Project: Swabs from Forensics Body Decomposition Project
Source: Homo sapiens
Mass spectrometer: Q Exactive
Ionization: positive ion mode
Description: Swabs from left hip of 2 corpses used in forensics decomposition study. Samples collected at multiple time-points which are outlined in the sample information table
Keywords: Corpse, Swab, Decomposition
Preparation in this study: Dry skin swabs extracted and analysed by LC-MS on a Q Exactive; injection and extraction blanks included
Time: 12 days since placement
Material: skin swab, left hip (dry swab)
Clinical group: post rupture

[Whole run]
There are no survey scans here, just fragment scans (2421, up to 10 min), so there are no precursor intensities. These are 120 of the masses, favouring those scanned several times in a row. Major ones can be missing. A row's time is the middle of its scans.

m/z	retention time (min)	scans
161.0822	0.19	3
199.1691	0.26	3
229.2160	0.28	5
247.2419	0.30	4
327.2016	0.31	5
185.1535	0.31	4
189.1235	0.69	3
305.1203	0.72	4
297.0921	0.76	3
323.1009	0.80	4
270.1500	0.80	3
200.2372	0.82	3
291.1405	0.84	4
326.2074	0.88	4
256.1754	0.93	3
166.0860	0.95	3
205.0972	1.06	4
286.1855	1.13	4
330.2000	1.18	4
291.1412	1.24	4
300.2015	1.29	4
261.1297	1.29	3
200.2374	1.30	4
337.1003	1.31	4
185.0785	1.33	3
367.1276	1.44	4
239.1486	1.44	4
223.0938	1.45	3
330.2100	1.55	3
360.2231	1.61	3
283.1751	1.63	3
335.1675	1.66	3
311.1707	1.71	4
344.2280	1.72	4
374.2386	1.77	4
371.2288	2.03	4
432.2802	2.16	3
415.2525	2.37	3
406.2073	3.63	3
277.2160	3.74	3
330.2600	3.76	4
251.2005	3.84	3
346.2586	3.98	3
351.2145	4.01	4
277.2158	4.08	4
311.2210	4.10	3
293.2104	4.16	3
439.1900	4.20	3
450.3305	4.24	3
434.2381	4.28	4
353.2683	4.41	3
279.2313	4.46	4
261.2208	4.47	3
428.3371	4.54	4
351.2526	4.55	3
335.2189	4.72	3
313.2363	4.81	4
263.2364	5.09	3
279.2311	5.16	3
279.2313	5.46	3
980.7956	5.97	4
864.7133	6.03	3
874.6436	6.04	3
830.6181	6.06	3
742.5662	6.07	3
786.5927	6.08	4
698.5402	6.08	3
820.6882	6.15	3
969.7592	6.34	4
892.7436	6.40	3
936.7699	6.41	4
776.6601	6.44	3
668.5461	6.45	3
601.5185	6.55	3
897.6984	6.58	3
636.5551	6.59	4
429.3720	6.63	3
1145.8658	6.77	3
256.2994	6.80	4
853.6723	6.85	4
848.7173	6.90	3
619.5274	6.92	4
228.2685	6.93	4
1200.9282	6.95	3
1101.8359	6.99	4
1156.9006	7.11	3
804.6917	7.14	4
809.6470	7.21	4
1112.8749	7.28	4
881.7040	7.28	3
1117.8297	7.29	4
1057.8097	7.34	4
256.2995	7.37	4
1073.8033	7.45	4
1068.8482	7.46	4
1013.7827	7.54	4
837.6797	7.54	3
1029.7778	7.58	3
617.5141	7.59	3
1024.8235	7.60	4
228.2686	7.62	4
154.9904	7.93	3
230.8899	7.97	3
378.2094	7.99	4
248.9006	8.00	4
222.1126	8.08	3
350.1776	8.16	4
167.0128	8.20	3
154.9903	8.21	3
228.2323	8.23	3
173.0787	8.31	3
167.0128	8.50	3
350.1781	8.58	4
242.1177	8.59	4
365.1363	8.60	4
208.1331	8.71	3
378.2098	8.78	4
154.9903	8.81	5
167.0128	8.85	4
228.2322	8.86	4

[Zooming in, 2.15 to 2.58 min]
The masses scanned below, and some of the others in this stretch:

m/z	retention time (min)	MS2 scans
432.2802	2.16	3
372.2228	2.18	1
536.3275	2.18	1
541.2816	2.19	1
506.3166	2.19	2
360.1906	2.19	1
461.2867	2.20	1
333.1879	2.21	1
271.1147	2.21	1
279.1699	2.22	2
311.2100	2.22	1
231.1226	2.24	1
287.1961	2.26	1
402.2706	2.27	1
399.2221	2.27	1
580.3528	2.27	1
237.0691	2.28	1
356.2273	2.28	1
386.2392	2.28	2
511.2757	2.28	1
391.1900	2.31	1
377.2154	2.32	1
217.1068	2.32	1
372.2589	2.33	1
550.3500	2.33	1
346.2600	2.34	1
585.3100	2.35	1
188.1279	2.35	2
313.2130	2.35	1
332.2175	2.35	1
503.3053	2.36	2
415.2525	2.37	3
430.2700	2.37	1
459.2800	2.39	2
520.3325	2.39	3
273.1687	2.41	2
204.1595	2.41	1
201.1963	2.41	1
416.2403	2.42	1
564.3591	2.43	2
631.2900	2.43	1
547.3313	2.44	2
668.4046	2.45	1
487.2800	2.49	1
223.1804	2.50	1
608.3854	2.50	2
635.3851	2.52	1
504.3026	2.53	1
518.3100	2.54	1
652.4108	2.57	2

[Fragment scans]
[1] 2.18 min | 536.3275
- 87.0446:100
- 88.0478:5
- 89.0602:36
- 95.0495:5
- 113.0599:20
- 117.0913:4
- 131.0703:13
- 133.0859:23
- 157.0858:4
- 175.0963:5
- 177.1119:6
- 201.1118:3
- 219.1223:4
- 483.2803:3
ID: Likely formula C22H46O13 ([M+NH4]+, ion C22H50NO13+). Class: Organooxygen compounds.
Peak formulas, by exact mass:
- m/z 87.0446 C4H7O2+
- m/z 89.0602 C4H9O2+
- m/z 95.0495 C6H7O+
- m/z 113.0599 C6H9O2+
- m/z 131.0703 C6H11O3+
- m/z 157.0858 C8H13O3+
- m/z 175.0963 C8H15O4+
- m/z 177.1119 C8H17O4+

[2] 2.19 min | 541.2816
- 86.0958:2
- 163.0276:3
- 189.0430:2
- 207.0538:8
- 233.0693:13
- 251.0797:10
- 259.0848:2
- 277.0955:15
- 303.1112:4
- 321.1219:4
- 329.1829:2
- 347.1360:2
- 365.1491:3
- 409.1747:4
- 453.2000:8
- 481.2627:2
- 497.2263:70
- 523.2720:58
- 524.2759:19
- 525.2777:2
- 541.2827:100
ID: Comes out with scan 1, and the two masses fit one molecule, C22H46O13, as [M+NH4]+ there and [M+Na]+ here. The ion is then C22H46NaO13+.

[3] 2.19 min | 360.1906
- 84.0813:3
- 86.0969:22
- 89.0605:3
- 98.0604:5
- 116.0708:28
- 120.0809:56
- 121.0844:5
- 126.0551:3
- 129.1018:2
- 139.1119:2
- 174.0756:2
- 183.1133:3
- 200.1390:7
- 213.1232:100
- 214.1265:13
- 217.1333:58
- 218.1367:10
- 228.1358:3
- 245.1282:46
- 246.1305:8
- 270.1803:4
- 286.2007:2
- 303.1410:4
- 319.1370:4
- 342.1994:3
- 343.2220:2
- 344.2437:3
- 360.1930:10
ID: [M+H]+ of C19H25N3O4; probably Phe-Pro-Pro, NC(Cc1ccccc1)C(=O)N1CCCC1C(=O)N1CCCC1C(=O)O or a near isomer. Class: Polypeptides.
Peak formulas, by exact mass:
- m/z 86.0969 C5H12N+
- m/z 98.0604 C5H8NO+
- m/z 116.0708 C5H10NO2+
- m/z 120.0809 C8H10N+
- m/z 200.1390 C9H18N3O2+
- m/z 213.1232 C10H17N2O3+
- m/z 217.1333 C13H17N2O+
- m/z 245.1282 C14H17N2O2+
- m/z 360.1930 C19H26N3O4+ precursor

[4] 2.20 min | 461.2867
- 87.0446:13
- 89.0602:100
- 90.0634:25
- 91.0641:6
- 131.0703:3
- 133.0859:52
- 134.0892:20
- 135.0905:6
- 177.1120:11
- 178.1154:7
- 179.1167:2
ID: Best ion formula, uncertain: C25H42NaO6+. This spectrum alone may not be enough to confirm it.
Peak formulas, by exact mass:
- m/z 87.0446 C4H7O2+

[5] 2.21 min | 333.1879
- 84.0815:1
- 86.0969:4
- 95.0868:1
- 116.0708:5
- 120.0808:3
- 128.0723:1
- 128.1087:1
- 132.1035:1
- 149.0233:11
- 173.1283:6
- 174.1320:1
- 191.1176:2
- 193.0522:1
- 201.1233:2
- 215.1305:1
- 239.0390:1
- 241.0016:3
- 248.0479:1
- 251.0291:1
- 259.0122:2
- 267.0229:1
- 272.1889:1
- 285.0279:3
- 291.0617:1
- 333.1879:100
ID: Fragments with one fitting formula: 120.0808 C8H10N+, 116.0708 C5H10NO2+, 86.0969 C5H12N+, 84.0815 C5H10N+.

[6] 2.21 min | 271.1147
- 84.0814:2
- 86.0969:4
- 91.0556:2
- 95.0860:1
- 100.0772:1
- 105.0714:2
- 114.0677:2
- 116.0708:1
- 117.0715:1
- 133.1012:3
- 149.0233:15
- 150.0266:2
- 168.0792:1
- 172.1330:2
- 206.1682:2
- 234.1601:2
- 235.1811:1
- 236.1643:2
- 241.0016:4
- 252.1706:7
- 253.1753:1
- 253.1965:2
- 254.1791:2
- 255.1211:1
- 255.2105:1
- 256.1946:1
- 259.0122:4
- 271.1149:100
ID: Fragments with one fitting formula: 95.0860 C7H11+.

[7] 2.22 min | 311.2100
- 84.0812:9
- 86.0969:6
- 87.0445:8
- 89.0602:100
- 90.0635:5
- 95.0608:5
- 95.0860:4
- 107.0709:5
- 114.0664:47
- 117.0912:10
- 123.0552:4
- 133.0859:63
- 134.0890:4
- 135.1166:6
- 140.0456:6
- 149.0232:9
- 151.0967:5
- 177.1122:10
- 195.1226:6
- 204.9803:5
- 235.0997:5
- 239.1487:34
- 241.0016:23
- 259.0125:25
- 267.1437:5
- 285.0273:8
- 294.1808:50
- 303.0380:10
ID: Fragments with one fitting formula: 135.1166 C10H15+, 117.0912 C6H13O2+, 95.0608 C5H7N2+, 89.0602 C4H9O2+, 87.0445 C4H7O2+, 86.0969 C5H12N+, 84.0812 C5H10N+.

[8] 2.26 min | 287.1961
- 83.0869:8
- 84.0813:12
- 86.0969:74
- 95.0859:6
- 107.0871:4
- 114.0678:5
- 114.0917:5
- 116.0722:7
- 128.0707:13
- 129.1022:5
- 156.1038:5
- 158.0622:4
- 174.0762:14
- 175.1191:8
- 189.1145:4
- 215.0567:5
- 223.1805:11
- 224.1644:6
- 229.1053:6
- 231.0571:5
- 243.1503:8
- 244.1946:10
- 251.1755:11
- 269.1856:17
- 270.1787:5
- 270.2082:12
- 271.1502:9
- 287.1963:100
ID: Likely formula C14H26N2O4 ([M+H]+, ion C14H27N2O4+).
Peak formulas, by exact mass:
- m/z 84.0813 C5H10N+
- m/z 86.0969 C5H12N+
- m/z 95.0859 C7H11+
- m/z 114.0917 C6H12NO+
- m/z 128.0707 C6H10NO2+
- m/z 129.1022 C6H13N2O+
- m/z 174.0762 C7H12NO4+
- m/z 223.1805 C13H23N2O+
- m/z 224.1644 C13H22NO2+
- m/z 251.1755 C14H23N2O2+
- m/z 269.1856 C14H25N2O3+
- m/z 287.1963 C14H27N2O4+ precursor

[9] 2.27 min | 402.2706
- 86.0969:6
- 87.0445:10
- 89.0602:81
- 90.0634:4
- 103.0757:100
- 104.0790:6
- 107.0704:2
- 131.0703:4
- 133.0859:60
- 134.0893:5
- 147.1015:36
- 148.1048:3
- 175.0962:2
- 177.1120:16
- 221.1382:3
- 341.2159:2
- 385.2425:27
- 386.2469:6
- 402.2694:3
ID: Likely COCCOCCOCCOCCOCCOCCOCCOCCO (C17H36O9, [M+NH4]+). Class: Organooxygen compounds.
Peak formulas, by exact mass:
- m/z 87.0445 C4H7O2+
- m/z 89.0602 C4H9O2+
- m/z 103.0757 C5H11O2+
- m/z 147.1015 C7H15O3+
- m/z 177.1120 C8H17O4+
- m/z 385.2425 C17H37O9+
- m/z 402.2694 C17H40NO9+ precursor
Ranked candidates for C17H36O9 [M+NH4]+:
- COCCOCCOCCOCCOCCOCCOCCOCCO, p=0.77
- other, p=0.23

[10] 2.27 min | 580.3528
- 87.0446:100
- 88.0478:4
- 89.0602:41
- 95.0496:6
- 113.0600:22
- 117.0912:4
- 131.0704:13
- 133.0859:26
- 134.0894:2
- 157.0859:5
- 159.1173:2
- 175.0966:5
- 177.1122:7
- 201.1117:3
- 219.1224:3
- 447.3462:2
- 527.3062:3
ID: Best ion formula, uncertain: C24H54NO14+. Class: Organooxygen compounds.
Peak formulas, by exact mass:
- m/z 87.0446 C4H7O2+
- m/z 89.0602 C4H9O2+
- m/z 95.0496 C6H7O+
- m/z 113.0600 C6H9O2+
- m/z 117.0912 C6H13O2+
- m/z 131.0704 C6H11O3+
- m/z 157.0859 C8H13O3+
- m/z 175.0966 C8H15O4+
- m/z 177.1122 C8H17O4+
Ranked candidates for C24H50O14 [M+NH4]+:
- OCCOCCOCCOCCOCCOCCOCCOCCOCCOCCOCCOCCOO, p=0.20
- OCCOCCOCCOCCOCCOCCOOCCOCCOCCOCCOCCOCCO, p=0.04
- other, p=0.76

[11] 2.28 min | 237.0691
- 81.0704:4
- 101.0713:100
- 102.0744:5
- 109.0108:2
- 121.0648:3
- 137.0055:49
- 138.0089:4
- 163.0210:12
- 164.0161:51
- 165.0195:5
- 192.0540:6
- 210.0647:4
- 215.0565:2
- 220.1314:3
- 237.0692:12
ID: Likely formula C11H12N2O2S ([M+H]+, ion C11H13N2O2S+).
Peak formulas, by exact mass:
- m/z 81.0704 C6H9+
- m/z 101.0713 C4H9N2O+
- m/z 137.0055 C7H5OS+
- m/z 163.0210 C9H7OS+
- m/z 164.0161 C8H6NOS+
- m/z 237.0692 C11H13N2O2S+ precursor

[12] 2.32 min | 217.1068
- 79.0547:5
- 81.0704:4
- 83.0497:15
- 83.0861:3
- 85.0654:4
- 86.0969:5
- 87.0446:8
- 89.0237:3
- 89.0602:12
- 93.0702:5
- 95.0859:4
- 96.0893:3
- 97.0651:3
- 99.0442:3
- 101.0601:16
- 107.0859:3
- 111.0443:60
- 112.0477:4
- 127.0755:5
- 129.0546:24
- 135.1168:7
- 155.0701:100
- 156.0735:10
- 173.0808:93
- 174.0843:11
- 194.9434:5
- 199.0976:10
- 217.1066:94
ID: Tentatively Lactone G (AA-DEG), O=C1CCCCC(=O)OCCOCCO1 (C10H16O5, [M+H]+).
Peak formulas, by exact mass:
- m/z 79.0547 C6H7+
- m/z 83.0497 C5H7O+
- m/z 87.0446 C4H7O2+
- m/z 89.0602 C4H9O2+
- m/z 93.0702 C7H9+
- m/z 101.0601 C5H9O2+
- m/z 111.0443 C6H7O2+
- m/z 127.0755 C7H11O2+
- m/z 129.0546 C6H9O3+
- m/z 155.0701 C8H11O3+
- m/z 173.0808 C8H13O4+
- m/z 199.0976 C10H15O4+
- m/z 217.1066 C10H17O5+ precursor
Ranked candidates for C10H16O5 [M+H]+:
- Lactone G (AA-DEG), O=C1CCCCC(=O)OCCOCCO1, p=0.62
- other, p=0.38

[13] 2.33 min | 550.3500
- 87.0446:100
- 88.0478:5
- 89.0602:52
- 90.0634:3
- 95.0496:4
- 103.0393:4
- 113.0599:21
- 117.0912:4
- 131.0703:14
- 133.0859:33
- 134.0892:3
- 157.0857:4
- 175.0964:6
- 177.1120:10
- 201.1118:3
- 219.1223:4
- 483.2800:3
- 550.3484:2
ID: Fragments with one fitting formula: 113.0599 C6H9O2+, 89.0602 C4H9O2+, 87.0446 C4H7O2+. Candidate ion formulas, none certain: C27H53NO8P+ 0.45.

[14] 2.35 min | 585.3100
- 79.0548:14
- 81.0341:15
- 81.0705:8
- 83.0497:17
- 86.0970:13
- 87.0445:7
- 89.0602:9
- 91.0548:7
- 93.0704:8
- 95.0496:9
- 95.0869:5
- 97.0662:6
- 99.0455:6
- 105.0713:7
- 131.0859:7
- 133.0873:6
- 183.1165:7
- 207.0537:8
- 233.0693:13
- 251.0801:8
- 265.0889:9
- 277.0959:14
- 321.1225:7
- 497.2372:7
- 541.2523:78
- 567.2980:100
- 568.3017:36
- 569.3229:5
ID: Fragments with one fitting formula: 131.0859 C10H11+, 95.0496 C6H7O+, 93.0704 C7H9+, 91.0548 C7H7+, 89.0602 C4H9O2+, 87.0445 C4H7O2+, 86.0970 C5H12N+, 83.0497 C5H7O+, 81.0705 C6H9+, 81.0341 C5H5O+, 79.0548 C6H7+.

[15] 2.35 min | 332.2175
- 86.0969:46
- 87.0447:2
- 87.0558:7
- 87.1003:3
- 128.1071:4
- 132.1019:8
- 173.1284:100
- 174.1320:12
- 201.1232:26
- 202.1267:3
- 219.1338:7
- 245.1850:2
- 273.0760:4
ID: Likely formula C15H29N3O5 ([M+H]+, ion C15H30N3O5+). Class: Carboxylic acids and derivatives.
Peak formulas, by exact mass:
- m/z 86.0969 C5H12N+
- m/z 87.0558 C3H7N2O+
- m/z 132.1019 C6H14NO2+
- m/z 173.1284 C8H17N2O2+
- m/z 201.1232 C9H17N2O3+
- m/z 219.1338 C9H19N2O4+
Ranked candidates for C15H29N3O5 [M+H]+:
- Ser-Ile-Ile, CCC(C)C(NC(=O)C(NC(=O)C(N)CO)C(C)CC)C(=O)O, p=0.16
- Ser-Ile-Leu, CCC(C)C(NC(=O)C(N)CO)C(=O)NC(CC(C)C)C(=O)O, p=0.10
- Ser-Leu-Leu, CC(C)CC(NC(=O)C(CC(C)C)NC(=O)C(N)CO)C(=O)O, p=0.04
- Ser-Leu-Ile, CCC(C)C(NC(=O)C(CC(C)C)NC(=O)C(N)CO)C(=O)O, p=0.04
- other, p=0.66

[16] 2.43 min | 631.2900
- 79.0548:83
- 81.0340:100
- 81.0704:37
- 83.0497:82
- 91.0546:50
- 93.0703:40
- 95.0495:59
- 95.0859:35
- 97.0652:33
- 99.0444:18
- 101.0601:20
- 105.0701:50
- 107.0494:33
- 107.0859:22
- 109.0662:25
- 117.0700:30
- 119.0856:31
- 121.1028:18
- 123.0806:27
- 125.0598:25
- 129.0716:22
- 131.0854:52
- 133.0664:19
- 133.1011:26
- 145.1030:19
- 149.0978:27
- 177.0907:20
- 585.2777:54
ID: Fragments with one fitting formula: 131.0854 C10H11+, 119.0856 C9H11+, 117.0700 C9H9+, 107.0859 C8H11+, 107.0494 C7H7O+, 105.0701 C8H9+, 101.0601 C5H9O2+, 99.0444 C5H7O2+, 97.0652 C6H9O+, 95.0859 C7H11+, 95.0495 C6H7O+, 93.0703 C7H9+, 91.0546 C7H7+, 83.0497 C5H7O+, 81.0704 C6H9+, 81.0340 C5H5O+, 79.0548 C6H7+.

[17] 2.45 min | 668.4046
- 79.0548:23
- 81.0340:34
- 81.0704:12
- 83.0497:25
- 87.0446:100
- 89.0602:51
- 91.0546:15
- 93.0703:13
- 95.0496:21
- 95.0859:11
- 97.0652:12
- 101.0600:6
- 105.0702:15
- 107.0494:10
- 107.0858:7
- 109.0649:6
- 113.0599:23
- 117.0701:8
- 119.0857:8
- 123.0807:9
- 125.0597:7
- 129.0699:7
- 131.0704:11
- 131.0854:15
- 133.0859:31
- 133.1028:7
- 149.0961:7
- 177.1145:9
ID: Likely formula C28H58O16 ([M+NH4]+, ion C28H62NO16+). A better scan would help confirm this.
Peak formulas, by exact mass:
- m/z 79.0548 C6H7+
- m/z 81.0340 C5H5O+
- m/z 81.0704 C6H9+
- m/z 83.0497 C5H7O+
- m/z 87.0446 C4H7O2+
- m/z 89.0602 C4H9O2+
- m/z 91.0546 C7H7+
- m/z 93.0703 C7H9+
- m/z 95.0496 C6H7O+
- m/z 95.0859 C7H11+
- m/z 97.0652 C6H9O+
- m/z 101.0600 C5H9O2+
- m/z 105.0702 C8H9+
- m/z 107.0494 C7H7O+
- m/z 107.0858 C8H11+
- m/z 109.0649 C7H9O+
- m/z 113.0599 C6H9O2+
- m/z 117.0701 C9H9+
- m/z 119.0857 C9H11+
- m/z 123.0807 C8H11O+
- m/z 125.0597 C7H9O2+
- m/z 129.0699 C10H9+
- m/z 131.0704 C6H11O3+
- m/z 131.0854 C10H11+
- m/z 149.0961 C10H13O+

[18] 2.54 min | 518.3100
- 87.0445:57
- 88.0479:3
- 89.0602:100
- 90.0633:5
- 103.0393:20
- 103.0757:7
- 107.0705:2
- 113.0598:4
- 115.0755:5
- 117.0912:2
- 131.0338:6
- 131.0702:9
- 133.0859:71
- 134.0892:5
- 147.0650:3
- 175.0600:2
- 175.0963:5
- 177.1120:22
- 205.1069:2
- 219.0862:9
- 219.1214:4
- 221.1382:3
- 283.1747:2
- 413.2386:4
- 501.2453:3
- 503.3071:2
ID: Candidate ion formulas, none certain: C29H44NO7+ 0.78. Under C29H44NO7+: fragments: 219.0862 C9H15O6+, 175.0963 C8H15O4+, 131.0702 C6H11O3+, 131.0338 C5H7O4+, 115.0755 C6H11O2+, 103.0757 C5H11O2+, 103.0393 C4H7O3+, 87.0445 C4H7O2+.

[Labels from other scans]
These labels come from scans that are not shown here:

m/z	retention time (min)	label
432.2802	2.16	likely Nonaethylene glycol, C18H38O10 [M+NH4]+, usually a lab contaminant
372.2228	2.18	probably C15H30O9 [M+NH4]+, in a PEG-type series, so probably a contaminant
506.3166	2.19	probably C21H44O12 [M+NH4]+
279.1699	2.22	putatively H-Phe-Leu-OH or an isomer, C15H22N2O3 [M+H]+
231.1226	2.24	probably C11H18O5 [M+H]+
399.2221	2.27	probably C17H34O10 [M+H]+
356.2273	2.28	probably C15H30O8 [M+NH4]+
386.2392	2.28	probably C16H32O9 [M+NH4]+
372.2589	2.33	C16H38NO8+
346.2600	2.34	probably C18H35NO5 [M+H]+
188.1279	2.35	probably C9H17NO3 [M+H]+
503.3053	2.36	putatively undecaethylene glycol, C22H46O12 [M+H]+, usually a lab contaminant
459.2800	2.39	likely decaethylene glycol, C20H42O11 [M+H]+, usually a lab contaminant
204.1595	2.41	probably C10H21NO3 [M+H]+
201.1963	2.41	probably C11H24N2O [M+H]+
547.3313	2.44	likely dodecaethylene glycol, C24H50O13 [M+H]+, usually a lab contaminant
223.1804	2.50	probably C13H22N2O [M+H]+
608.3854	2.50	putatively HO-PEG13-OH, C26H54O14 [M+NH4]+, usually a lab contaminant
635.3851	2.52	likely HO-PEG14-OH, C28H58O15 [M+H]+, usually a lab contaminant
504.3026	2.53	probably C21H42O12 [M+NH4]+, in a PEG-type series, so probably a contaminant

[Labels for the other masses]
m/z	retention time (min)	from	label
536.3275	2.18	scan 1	probably C22H46O13 [M+NH4]+
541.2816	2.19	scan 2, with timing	probably [M+Na]+ of the molecule that gives 536.3275 (C22H46O13)
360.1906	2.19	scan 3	likely Phe-Pro-Pro or an isomer, C19H25N3O4 [M+H]+
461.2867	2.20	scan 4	tentatively C25H42NaO6+
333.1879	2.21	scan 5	unlabelled
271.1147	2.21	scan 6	unlabelled
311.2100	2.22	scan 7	unlabelled
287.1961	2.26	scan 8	probably C14H26N2O4 [M+H]+
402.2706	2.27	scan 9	likely COCCOCCOCCOCCOCCOCCOCCOCCO, C17H36O9 [M+NH4]+, usually a lab contaminant
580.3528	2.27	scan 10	tentatively C24H54NO14+
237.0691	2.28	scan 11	probably C11H12N2O2S [M+H]+
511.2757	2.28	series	likely a PEG-type polymer or detergent, in a series with steps of C2H4O
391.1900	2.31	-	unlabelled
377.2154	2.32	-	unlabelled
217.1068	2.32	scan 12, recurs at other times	tentatively Lactone G (AA-DEG), C10H16O5 [M+H]+, usually a lab contaminant (perhaps background, or a peak's tail)
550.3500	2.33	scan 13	unlabelled
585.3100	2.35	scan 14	unlabelled
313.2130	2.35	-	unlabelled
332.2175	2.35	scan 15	probably C15H29N3O5 [M+H]+
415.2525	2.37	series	likely a PEG-type polymer or detergent, in a series with steps of C2H4O
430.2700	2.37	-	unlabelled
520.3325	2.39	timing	probably [M+NH4]+ of the molecule that gives 503.3053 (putatively undecaethylene glycol), usually a lab contaminant
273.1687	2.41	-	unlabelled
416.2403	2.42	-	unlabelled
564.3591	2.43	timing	probably [M+NH4]+ of the molecule that gives 547.3313 (likely dodecaethylene glycol), usually a lab contaminant
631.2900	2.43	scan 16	unlabelled
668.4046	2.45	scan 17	probably C28H58O16 [M+NH4]+
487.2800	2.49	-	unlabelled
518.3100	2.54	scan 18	unlabelled
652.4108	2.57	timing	probably [M+NH4]+ of the molecule that gives 635.3851 (likely HO-PEG14-OH), usually a lab contaminant

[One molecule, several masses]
- At 2.18 min, 2 masses probably come from one molecule, C22H46O13: 536.3275 [M+NH4]+ and 541.2816 [M+Na]+.
- At 2.36 min, 2 masses probably come from one molecule, putatively undecaethylene glycol (C22H46O12), usually a lab contaminant: 503.3053 [M+H]+ and 520.3325 [M+NH4]+.
- At 2.44 min, 2 masses probably come from one molecule, likely dodecaethylene glycol (C24H50O13), usually a lab contaminant: 547.3313 [M+H]+ and 564.3591 [M+NH4]+.
- At 2.52 min, 2 masses probably come from one molecule, likely HO-PEG14-OH (C28H58O15), usually a lab contaminant: 635.3851 [M+H]+ and 652.4108 [M+NH4]+.